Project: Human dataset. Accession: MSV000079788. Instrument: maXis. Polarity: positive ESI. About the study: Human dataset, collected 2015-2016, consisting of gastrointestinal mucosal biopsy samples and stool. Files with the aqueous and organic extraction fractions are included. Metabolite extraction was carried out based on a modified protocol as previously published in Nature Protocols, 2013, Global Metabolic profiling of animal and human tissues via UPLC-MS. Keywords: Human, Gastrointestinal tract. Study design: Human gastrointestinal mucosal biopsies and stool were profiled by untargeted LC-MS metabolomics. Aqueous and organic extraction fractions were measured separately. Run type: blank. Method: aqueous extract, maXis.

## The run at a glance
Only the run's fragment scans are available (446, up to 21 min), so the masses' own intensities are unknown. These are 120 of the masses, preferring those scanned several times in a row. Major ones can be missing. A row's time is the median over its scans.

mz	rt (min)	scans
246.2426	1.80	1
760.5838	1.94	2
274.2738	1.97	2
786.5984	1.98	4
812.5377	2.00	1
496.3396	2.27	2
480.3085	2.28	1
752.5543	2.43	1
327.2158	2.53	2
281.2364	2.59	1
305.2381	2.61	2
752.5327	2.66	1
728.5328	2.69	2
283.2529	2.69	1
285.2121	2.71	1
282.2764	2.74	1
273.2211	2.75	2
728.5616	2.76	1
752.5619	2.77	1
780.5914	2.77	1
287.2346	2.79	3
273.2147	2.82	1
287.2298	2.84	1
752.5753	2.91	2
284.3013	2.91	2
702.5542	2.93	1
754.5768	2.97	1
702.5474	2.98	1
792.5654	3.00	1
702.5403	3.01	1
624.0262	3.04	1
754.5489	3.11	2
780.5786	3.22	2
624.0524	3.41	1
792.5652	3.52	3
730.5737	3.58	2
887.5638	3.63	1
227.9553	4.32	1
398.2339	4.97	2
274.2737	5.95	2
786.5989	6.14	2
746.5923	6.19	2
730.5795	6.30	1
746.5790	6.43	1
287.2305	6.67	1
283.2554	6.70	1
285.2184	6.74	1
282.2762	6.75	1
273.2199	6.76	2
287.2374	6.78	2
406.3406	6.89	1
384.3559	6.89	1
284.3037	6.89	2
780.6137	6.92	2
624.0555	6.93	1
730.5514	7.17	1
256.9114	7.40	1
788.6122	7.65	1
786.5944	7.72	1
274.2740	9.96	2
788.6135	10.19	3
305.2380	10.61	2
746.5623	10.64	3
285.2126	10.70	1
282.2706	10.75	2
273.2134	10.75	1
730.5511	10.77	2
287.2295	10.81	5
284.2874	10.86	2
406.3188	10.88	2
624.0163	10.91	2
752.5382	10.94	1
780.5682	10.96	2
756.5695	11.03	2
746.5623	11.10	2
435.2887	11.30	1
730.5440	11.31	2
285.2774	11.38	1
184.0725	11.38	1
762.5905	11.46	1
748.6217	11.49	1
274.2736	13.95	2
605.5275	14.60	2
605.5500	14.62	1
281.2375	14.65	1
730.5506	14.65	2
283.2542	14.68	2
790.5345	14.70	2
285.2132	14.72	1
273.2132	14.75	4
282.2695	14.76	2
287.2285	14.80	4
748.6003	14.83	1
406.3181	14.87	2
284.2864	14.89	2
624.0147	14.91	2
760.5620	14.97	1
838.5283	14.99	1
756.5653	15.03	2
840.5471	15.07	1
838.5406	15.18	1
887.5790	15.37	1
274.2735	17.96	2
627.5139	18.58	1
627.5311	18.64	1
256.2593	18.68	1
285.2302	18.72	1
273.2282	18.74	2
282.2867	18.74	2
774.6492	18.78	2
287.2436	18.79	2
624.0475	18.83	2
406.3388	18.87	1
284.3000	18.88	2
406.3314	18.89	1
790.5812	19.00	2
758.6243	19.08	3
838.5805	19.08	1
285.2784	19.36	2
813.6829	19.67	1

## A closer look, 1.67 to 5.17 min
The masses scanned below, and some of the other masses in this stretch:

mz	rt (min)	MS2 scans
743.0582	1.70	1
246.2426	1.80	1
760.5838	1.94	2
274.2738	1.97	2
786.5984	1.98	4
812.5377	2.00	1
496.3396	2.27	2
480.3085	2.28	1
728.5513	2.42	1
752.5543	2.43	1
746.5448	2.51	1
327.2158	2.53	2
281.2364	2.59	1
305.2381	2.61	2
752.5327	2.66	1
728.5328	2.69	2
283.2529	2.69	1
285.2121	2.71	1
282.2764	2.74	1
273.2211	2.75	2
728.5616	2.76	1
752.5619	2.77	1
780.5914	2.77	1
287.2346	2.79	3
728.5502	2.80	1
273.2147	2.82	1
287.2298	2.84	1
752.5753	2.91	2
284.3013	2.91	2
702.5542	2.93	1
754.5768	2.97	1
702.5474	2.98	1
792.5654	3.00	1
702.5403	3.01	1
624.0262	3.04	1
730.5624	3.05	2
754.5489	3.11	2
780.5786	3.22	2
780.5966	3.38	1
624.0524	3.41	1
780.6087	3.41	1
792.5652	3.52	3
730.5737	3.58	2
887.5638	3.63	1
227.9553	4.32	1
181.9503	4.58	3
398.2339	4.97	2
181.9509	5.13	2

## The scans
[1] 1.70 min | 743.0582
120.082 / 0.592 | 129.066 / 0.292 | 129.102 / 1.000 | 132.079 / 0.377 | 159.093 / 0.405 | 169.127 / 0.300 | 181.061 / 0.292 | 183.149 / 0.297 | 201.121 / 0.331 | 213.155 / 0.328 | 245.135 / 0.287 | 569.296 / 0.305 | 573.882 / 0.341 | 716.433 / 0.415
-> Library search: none. Formula: undetermined.

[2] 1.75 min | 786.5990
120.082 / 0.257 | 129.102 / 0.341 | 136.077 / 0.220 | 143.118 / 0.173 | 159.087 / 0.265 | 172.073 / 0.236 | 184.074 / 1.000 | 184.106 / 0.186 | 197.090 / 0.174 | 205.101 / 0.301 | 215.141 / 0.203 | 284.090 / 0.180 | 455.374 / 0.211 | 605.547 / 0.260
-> [M+H]+ of PC 36:2, C44H84NO8P (rule-based lipid annotation).
Fragment ions: m/z 120.082 C8H10N+ | m/z 172.073 C4H15NO4P+ | m/z 205.101 C16H13+ | m/z 215.141 C15H19O+ | m/z 455.374 C27H51O5+ | m/z 605.547 C39H73O4+

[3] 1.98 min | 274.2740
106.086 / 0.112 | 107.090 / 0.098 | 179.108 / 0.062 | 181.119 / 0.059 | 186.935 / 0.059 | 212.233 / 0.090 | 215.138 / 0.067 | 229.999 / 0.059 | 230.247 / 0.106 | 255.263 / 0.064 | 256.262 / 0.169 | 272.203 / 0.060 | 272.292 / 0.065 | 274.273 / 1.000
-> Ion formula C16H36NO2+; adduct and structure open.

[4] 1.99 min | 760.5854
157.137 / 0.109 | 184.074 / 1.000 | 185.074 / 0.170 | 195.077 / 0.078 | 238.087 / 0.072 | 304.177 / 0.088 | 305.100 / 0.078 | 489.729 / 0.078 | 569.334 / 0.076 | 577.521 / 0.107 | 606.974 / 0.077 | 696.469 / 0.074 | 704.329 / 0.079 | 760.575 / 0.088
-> PC 34:1, C42H82NO8P, [M+H]+; phosphatidylcholine by its class-specific fragments.
Fragment ions: m/z 195.077 C7H16O4P+ | m/z 238.087 C15H12NO2+ | m/z 760.575 precursor

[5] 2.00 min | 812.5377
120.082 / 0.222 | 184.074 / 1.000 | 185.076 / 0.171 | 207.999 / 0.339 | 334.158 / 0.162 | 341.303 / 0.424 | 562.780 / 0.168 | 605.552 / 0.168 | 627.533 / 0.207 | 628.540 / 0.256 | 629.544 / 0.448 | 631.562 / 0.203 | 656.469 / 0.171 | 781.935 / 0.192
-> Ion formula probably C44H79NO10P+. (p = 0.57).
Fragment ions: m/z 120.082 C8H10N+ | m/z 207.999 C5H7NO6P+ | m/z 341.303 C21H41O3+ | m/z 627.533 C41H71O4+ | m/z 628.540 C37H75NO4P+ | m/z 631.562 C41H75O4+

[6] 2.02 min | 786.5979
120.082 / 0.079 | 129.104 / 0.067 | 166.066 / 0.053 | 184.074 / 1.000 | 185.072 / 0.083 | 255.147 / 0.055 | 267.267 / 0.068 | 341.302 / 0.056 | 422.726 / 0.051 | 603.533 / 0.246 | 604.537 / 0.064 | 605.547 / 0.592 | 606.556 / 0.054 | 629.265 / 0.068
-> [M+H]+ of PC 36:2, C44H84NO8P (rule-based lipid annotation).
Fragment ions: m/z 267.267 C18H35O+ | m/z 341.302 C21H41O3+ | m/z 603.533 C39H71O4+ | m/z 605.547 C39H73O4+

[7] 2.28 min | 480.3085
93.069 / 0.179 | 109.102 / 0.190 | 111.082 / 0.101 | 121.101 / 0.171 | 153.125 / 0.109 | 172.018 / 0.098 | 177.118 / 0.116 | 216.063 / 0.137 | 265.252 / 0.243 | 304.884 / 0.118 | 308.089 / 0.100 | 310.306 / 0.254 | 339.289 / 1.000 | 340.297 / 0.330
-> LPE 18:1, C23H46NO7P, [M+H]+; lysophosphatidylethanolamine by its class-specific fragments.
Fragment ions: m/z 93.069 C7H9+ | m/z 109.102 C8H13+ | m/z 121.101 C9H13+ | m/z 265.252 C18H33O+ | m/z 339.289 C21H39O3+

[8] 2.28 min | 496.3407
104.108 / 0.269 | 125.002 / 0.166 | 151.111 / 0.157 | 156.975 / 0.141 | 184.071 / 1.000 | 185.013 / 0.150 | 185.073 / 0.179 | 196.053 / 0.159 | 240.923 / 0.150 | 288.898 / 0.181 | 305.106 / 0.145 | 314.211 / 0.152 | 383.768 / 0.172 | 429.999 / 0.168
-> Level 3: LPC 16:0 | C24H50NO7P | [M+H]+.
Fragment ions: m/z 104.108 C5H14NO+ | m/z 151.111 C10H15O+ | m/z 184.071 C5H15NO4P+ | m/z 314.211 C13H33NO5P+

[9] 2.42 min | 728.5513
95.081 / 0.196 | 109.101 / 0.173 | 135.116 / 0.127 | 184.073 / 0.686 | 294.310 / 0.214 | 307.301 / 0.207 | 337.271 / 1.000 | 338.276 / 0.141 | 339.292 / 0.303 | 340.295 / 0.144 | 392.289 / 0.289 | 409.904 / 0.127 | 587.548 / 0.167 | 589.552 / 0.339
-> Ion formula probably C41H79NO7P+. (p = 0.57).
Fragment ions: m/z 109.101 C8H13+ | m/z 135.116 C10H15+ | m/z 184.073 C5H15NO4P+ | m/z 337.271 C21H37O3+ | m/z 392.289 C20H43NO4P+ | m/z 587.548 C36H76O3P+ | m/z 589.552 C39H73O3+

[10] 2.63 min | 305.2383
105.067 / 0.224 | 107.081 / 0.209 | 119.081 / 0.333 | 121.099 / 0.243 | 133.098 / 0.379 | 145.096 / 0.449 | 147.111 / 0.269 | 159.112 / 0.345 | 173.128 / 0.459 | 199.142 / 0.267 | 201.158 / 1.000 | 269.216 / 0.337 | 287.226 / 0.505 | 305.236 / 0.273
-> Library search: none. Formula: undetermined. Neutral losses: 2 H2O to 269.216.

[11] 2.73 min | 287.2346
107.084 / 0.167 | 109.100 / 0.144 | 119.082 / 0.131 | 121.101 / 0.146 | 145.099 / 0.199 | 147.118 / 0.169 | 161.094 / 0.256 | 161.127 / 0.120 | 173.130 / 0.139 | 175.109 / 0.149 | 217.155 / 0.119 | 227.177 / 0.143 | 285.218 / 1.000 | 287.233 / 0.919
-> Ion formula probably C20H31O+. This scan alone may not settle the call. Some main peaks are unassigned, so the spectrum may be mixed.

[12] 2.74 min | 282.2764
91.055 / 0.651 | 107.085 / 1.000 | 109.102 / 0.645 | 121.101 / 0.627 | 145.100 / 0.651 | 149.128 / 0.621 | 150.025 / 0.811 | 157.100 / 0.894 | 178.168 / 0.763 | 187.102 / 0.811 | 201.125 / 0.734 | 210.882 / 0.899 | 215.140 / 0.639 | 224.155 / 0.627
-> Ion formula probably C18H36NO+. This spectrum alone may not be enough to confirm it. Some main peaks are unassigned, so the spectrum may be mixed.

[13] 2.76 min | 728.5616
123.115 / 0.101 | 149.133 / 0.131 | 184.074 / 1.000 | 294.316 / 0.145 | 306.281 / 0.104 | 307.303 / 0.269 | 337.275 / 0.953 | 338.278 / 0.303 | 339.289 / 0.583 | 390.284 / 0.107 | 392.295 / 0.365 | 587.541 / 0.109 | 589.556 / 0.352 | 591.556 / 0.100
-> Ion formula C41H79NO7P+; adduct and structure open. (p = 0.98).
Fragment ions: m/z 294.316 C20H40N+ | m/z 306.281 C20H36NO+ | m/z 339.289 C21H39O3+ | m/z 587.541 C39H71O3+ | m/z 589.556 C39H73O3+

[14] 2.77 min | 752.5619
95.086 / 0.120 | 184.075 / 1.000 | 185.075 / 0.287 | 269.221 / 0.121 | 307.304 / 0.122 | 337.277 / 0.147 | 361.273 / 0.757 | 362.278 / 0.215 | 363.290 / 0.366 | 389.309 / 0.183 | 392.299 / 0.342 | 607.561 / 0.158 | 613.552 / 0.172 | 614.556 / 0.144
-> Ion formula C43H79NO7P+; adduct and structure open. (p = 0.99).
Fragment ions: m/z 95.086 C7H11+ | m/z 184.075 C12H10NO+ | m/z 361.273 C23H37O3+ | m/z 363.290 C23H39O3+ | m/z 613.552 C41H73O3+

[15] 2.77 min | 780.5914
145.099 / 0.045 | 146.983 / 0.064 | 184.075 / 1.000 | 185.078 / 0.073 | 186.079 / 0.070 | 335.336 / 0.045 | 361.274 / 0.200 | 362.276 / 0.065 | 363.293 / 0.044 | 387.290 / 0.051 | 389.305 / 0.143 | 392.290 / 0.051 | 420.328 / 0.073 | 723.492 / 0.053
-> Ion formula probably C45H83NO7P+.
Fragment ions: m/z 146.983 C4H4O4P+ | m/z 184.075 C12H10NO+ | m/z 361.274 C23H37O3+ | m/z 387.290 C25H39O3+ | m/z 389.305 C25H41O3+ | m/z 392.290 C20H43NO4P+

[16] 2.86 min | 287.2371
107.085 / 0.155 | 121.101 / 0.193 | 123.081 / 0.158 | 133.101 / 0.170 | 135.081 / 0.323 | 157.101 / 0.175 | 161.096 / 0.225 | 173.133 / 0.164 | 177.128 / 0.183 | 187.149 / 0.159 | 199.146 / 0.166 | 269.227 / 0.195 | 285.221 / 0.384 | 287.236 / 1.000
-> Ion formula C20H31O+; adduct and structure open. (p = 1.00).
Fragment ions: m/z 107.085 C8H11+ | m/z 121.101 C9H13+ | m/z 123.081 C8H11O+ | m/z 133.101 C10H13+ | m/z 135.081 C9H11O+ | m/z 157.101 C12H13+ | m/z 161.096 C11H13O+ | m/z 173.133 C13H17+ | m/z 177.128 C12H17O+ | m/z 187.149 C14H19+ | m/z 199.146 C15H19+ | m/z 269.227 C20H29+ | m/z 287.236 precursor

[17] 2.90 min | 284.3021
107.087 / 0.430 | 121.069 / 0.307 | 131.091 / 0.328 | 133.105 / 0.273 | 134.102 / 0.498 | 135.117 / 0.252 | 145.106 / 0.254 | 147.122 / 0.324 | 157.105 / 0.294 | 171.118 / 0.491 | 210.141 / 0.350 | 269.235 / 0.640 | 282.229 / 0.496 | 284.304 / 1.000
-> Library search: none. Formula: undetermined.

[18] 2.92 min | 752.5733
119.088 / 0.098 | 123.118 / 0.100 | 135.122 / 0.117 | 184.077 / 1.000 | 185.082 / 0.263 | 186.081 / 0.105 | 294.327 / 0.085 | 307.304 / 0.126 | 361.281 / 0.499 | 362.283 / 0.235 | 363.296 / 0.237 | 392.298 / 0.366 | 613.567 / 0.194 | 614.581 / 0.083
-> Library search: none. Formula: undetermined. Fragments with one fitting formula: 123.118 C9H15+.

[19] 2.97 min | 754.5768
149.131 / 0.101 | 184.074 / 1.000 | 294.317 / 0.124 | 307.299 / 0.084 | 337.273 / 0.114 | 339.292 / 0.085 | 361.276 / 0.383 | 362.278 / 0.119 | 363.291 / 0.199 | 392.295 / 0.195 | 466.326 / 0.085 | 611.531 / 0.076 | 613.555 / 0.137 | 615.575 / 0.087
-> Ion formula probably C43H81NO7P+. (p = 0.72).
Fragment ions: m/z 294.317 C20H40N+ | m/z 307.299 C21H39O+ | m/z 337.273 C21H37O3+ | m/z 392.295 C27H38NO+ | m/z 466.326 C23H49NO6P+ | m/z 613.555 C41H73O3+

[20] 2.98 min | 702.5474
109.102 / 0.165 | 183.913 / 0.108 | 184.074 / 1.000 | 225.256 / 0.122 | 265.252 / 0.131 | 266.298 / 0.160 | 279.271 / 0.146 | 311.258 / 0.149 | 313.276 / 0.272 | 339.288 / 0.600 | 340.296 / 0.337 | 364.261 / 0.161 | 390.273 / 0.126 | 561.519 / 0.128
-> Ion formula probably C39H77NO7P+. This scan alone may not settle the call. (p = 0.76).
Fragment ions: m/z 109.102 C8H13+ | m/z 225.256 C16H33+ | m/z 265.252 C18H33O+ | m/z 311.258 C19H35O3+ | m/z 339.288 C21H39O3+ | m/z 390.273 C20H41NO4P+ | m/z 561.519 C37H69O3+

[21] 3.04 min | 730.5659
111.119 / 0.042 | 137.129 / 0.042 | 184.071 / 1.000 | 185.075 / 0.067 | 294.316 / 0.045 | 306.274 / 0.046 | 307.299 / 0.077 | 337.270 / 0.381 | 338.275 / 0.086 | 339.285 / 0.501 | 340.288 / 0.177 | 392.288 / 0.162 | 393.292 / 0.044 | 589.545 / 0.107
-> Ion formula C41H81NO7P+; adduct and structure open. (p = 1.00).
Fragment ions: m/z 184.071 C5H15NO4P+ | m/z 294.316 C20H40N+ | m/z 307.299 C21H39O+ | m/z 392.288 C20H43NO4P+

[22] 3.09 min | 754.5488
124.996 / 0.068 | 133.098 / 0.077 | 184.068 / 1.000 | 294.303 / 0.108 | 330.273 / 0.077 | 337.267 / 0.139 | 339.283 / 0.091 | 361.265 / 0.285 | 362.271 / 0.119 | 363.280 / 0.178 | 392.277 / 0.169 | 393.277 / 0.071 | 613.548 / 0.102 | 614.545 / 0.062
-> Ion formula probably C41H77N3O7P+.

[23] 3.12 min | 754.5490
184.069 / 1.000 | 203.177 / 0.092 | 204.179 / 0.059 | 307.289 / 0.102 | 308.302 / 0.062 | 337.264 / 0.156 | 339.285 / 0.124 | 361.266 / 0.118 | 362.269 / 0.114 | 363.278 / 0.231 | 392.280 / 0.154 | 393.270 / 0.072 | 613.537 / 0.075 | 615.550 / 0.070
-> Ion formula probably C41H77N3O7P+.

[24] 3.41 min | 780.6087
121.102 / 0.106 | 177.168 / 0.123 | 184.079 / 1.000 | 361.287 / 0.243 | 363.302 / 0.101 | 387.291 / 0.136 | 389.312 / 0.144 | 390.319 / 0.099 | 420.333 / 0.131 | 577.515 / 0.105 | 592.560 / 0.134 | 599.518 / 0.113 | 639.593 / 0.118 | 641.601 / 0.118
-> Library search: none. Formula: undetermined. Neutral losses: C2H8NO4P to 639.593. Fragments with one fitting formula: 121.102 C9H13+.

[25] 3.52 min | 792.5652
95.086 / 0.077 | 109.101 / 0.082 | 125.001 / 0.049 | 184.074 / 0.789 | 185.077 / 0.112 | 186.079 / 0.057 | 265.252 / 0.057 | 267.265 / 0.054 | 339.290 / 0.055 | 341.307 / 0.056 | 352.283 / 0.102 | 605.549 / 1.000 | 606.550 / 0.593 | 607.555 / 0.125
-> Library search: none. Formula: undetermined. Fragments with one fitting formula: 109.101 C8H13+, 95.086 C7H11+.

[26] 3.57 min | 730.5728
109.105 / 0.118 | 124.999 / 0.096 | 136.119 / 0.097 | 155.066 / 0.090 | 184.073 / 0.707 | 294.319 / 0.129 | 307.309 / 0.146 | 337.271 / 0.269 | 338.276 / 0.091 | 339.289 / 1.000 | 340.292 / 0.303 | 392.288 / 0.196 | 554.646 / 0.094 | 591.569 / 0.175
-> Ion formula C41H81NO7P+; adduct and structure open. (p = 1.00).
Fragment ions: m/z 124.999 C2H6O4P+ | m/z 184.073 C5H15NO4P+ | m/z 337.271 C21H37O3+ | m/z 339.289 C21H39O3+ | m/z 392.288 C20H43NO4P+ | m/z 591.569 C39H75O3+

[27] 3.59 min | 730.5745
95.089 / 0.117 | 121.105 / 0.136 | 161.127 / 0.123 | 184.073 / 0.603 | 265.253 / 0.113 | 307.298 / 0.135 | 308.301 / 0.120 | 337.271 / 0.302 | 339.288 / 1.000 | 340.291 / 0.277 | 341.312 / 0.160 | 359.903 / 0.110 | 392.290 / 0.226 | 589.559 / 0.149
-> Ion formula C41H81NO7P+; adduct and structure open. (p = 0.99). Class: Glycerophospholipids.
Fragment ions: m/z 184.073 C5H15NO4P+ | m/z 265.253 C18H33O+ | m/z 307.298 C21H39O+ | m/z 337.271 C21H37O3+ | m/z 339.288 C21H39O3+ | m/z 392.290 C20H43NO4P+

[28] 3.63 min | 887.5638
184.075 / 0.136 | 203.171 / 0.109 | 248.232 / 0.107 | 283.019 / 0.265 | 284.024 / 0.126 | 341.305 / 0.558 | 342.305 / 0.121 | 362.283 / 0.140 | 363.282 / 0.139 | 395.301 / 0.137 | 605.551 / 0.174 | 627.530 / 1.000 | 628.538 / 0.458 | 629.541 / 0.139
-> Likely formula C47H83O13P ([M+H]+, ion C47H84O13P+). (p = 0.78).
Fragment ions: m/z 283.019 C8H12O9P+ | m/z 341.305 C21H41O3+ | m/z 395.301 C20H43O7+ | m/z 605.551 C39H73O4+

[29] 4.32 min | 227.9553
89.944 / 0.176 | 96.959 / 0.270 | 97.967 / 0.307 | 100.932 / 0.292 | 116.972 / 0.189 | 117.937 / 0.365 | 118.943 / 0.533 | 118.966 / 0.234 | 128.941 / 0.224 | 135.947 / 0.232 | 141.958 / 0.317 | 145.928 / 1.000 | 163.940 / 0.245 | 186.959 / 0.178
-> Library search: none. Formula: undetermined. Neutral losses: CH2O2 + H2O to 163.940.

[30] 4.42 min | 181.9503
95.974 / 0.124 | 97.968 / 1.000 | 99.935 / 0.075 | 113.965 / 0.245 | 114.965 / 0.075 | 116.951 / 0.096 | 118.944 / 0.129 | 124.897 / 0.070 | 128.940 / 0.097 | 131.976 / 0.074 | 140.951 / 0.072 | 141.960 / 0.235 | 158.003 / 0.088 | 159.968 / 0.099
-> Reads as inorganic or metal-containing ion. (p = 0.80)

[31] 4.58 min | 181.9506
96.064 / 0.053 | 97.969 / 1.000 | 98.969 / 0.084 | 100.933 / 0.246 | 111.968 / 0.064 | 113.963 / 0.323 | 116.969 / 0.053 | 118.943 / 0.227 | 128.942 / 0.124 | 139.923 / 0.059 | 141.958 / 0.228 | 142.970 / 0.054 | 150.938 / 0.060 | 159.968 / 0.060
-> Reads as inorganic or metal-containing ion. (p = 0.80)

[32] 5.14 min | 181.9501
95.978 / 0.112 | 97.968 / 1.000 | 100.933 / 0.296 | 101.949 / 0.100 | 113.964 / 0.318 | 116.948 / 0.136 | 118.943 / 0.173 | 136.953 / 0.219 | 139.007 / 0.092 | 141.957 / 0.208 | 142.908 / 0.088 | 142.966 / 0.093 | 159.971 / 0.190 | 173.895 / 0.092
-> Reads as inorganic or metal-containing ion. This scan alone may not settle the call. (p = 0.78)

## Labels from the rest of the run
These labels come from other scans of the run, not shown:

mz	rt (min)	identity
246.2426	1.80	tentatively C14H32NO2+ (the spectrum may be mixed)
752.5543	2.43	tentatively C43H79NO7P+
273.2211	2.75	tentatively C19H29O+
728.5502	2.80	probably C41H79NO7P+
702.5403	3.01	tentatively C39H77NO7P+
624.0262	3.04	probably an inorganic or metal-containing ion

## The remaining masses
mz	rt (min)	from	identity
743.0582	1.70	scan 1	unknown
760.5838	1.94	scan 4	PC 34:1, C42H82NO8P [M+H]+
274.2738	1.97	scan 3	probably C16H36NO2+
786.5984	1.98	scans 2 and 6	PC 36:2, C44H84NO8P [M+H]+
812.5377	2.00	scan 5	tentatively C44H79NO10P+
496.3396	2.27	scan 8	LPC 16:0, C24H50NO7P [M+H]+
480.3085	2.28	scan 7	LPE 18:1, C23H46NO7P [M+H]+
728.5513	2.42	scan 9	tentatively C41H79NO7P+
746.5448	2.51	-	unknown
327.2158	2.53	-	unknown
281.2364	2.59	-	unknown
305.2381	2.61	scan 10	unknown
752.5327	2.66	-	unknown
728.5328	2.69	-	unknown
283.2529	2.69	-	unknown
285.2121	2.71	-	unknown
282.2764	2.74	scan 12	tentatively C18H36NO+ (the spectrum may be mixed)
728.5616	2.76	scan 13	C41H79NO7P+
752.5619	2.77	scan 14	C43H79NO7P+
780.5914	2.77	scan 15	tentatively C45H83NO7P+
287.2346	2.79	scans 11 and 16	tentatively C20H31O+ (the spectrum may be mixed)
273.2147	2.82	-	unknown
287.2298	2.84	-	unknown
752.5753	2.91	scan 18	unknown
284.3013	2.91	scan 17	unknown
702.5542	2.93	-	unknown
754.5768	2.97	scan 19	tentatively C43H81NO7P+
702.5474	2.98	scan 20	tentatively C39H77NO7P+
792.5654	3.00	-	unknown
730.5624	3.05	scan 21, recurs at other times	C41H81NO7P+ (perhaps background, or a peak's tail)
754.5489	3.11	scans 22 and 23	tentatively C41H77N3O7P+
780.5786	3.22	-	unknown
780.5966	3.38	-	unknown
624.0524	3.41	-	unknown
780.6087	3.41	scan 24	unknown
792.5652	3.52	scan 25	unknown
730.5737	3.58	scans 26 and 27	C41H81NO7P+
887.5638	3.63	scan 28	probably C47H83O13P [M+H]+
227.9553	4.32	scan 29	unknown
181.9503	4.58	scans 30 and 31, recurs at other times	probably an inorganic or metal-containing ion (perhaps background, or a peak's tail)
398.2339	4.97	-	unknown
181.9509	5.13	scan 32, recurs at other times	probably an inorganic or metal-containing ion (perhaps background, or a peak's tail)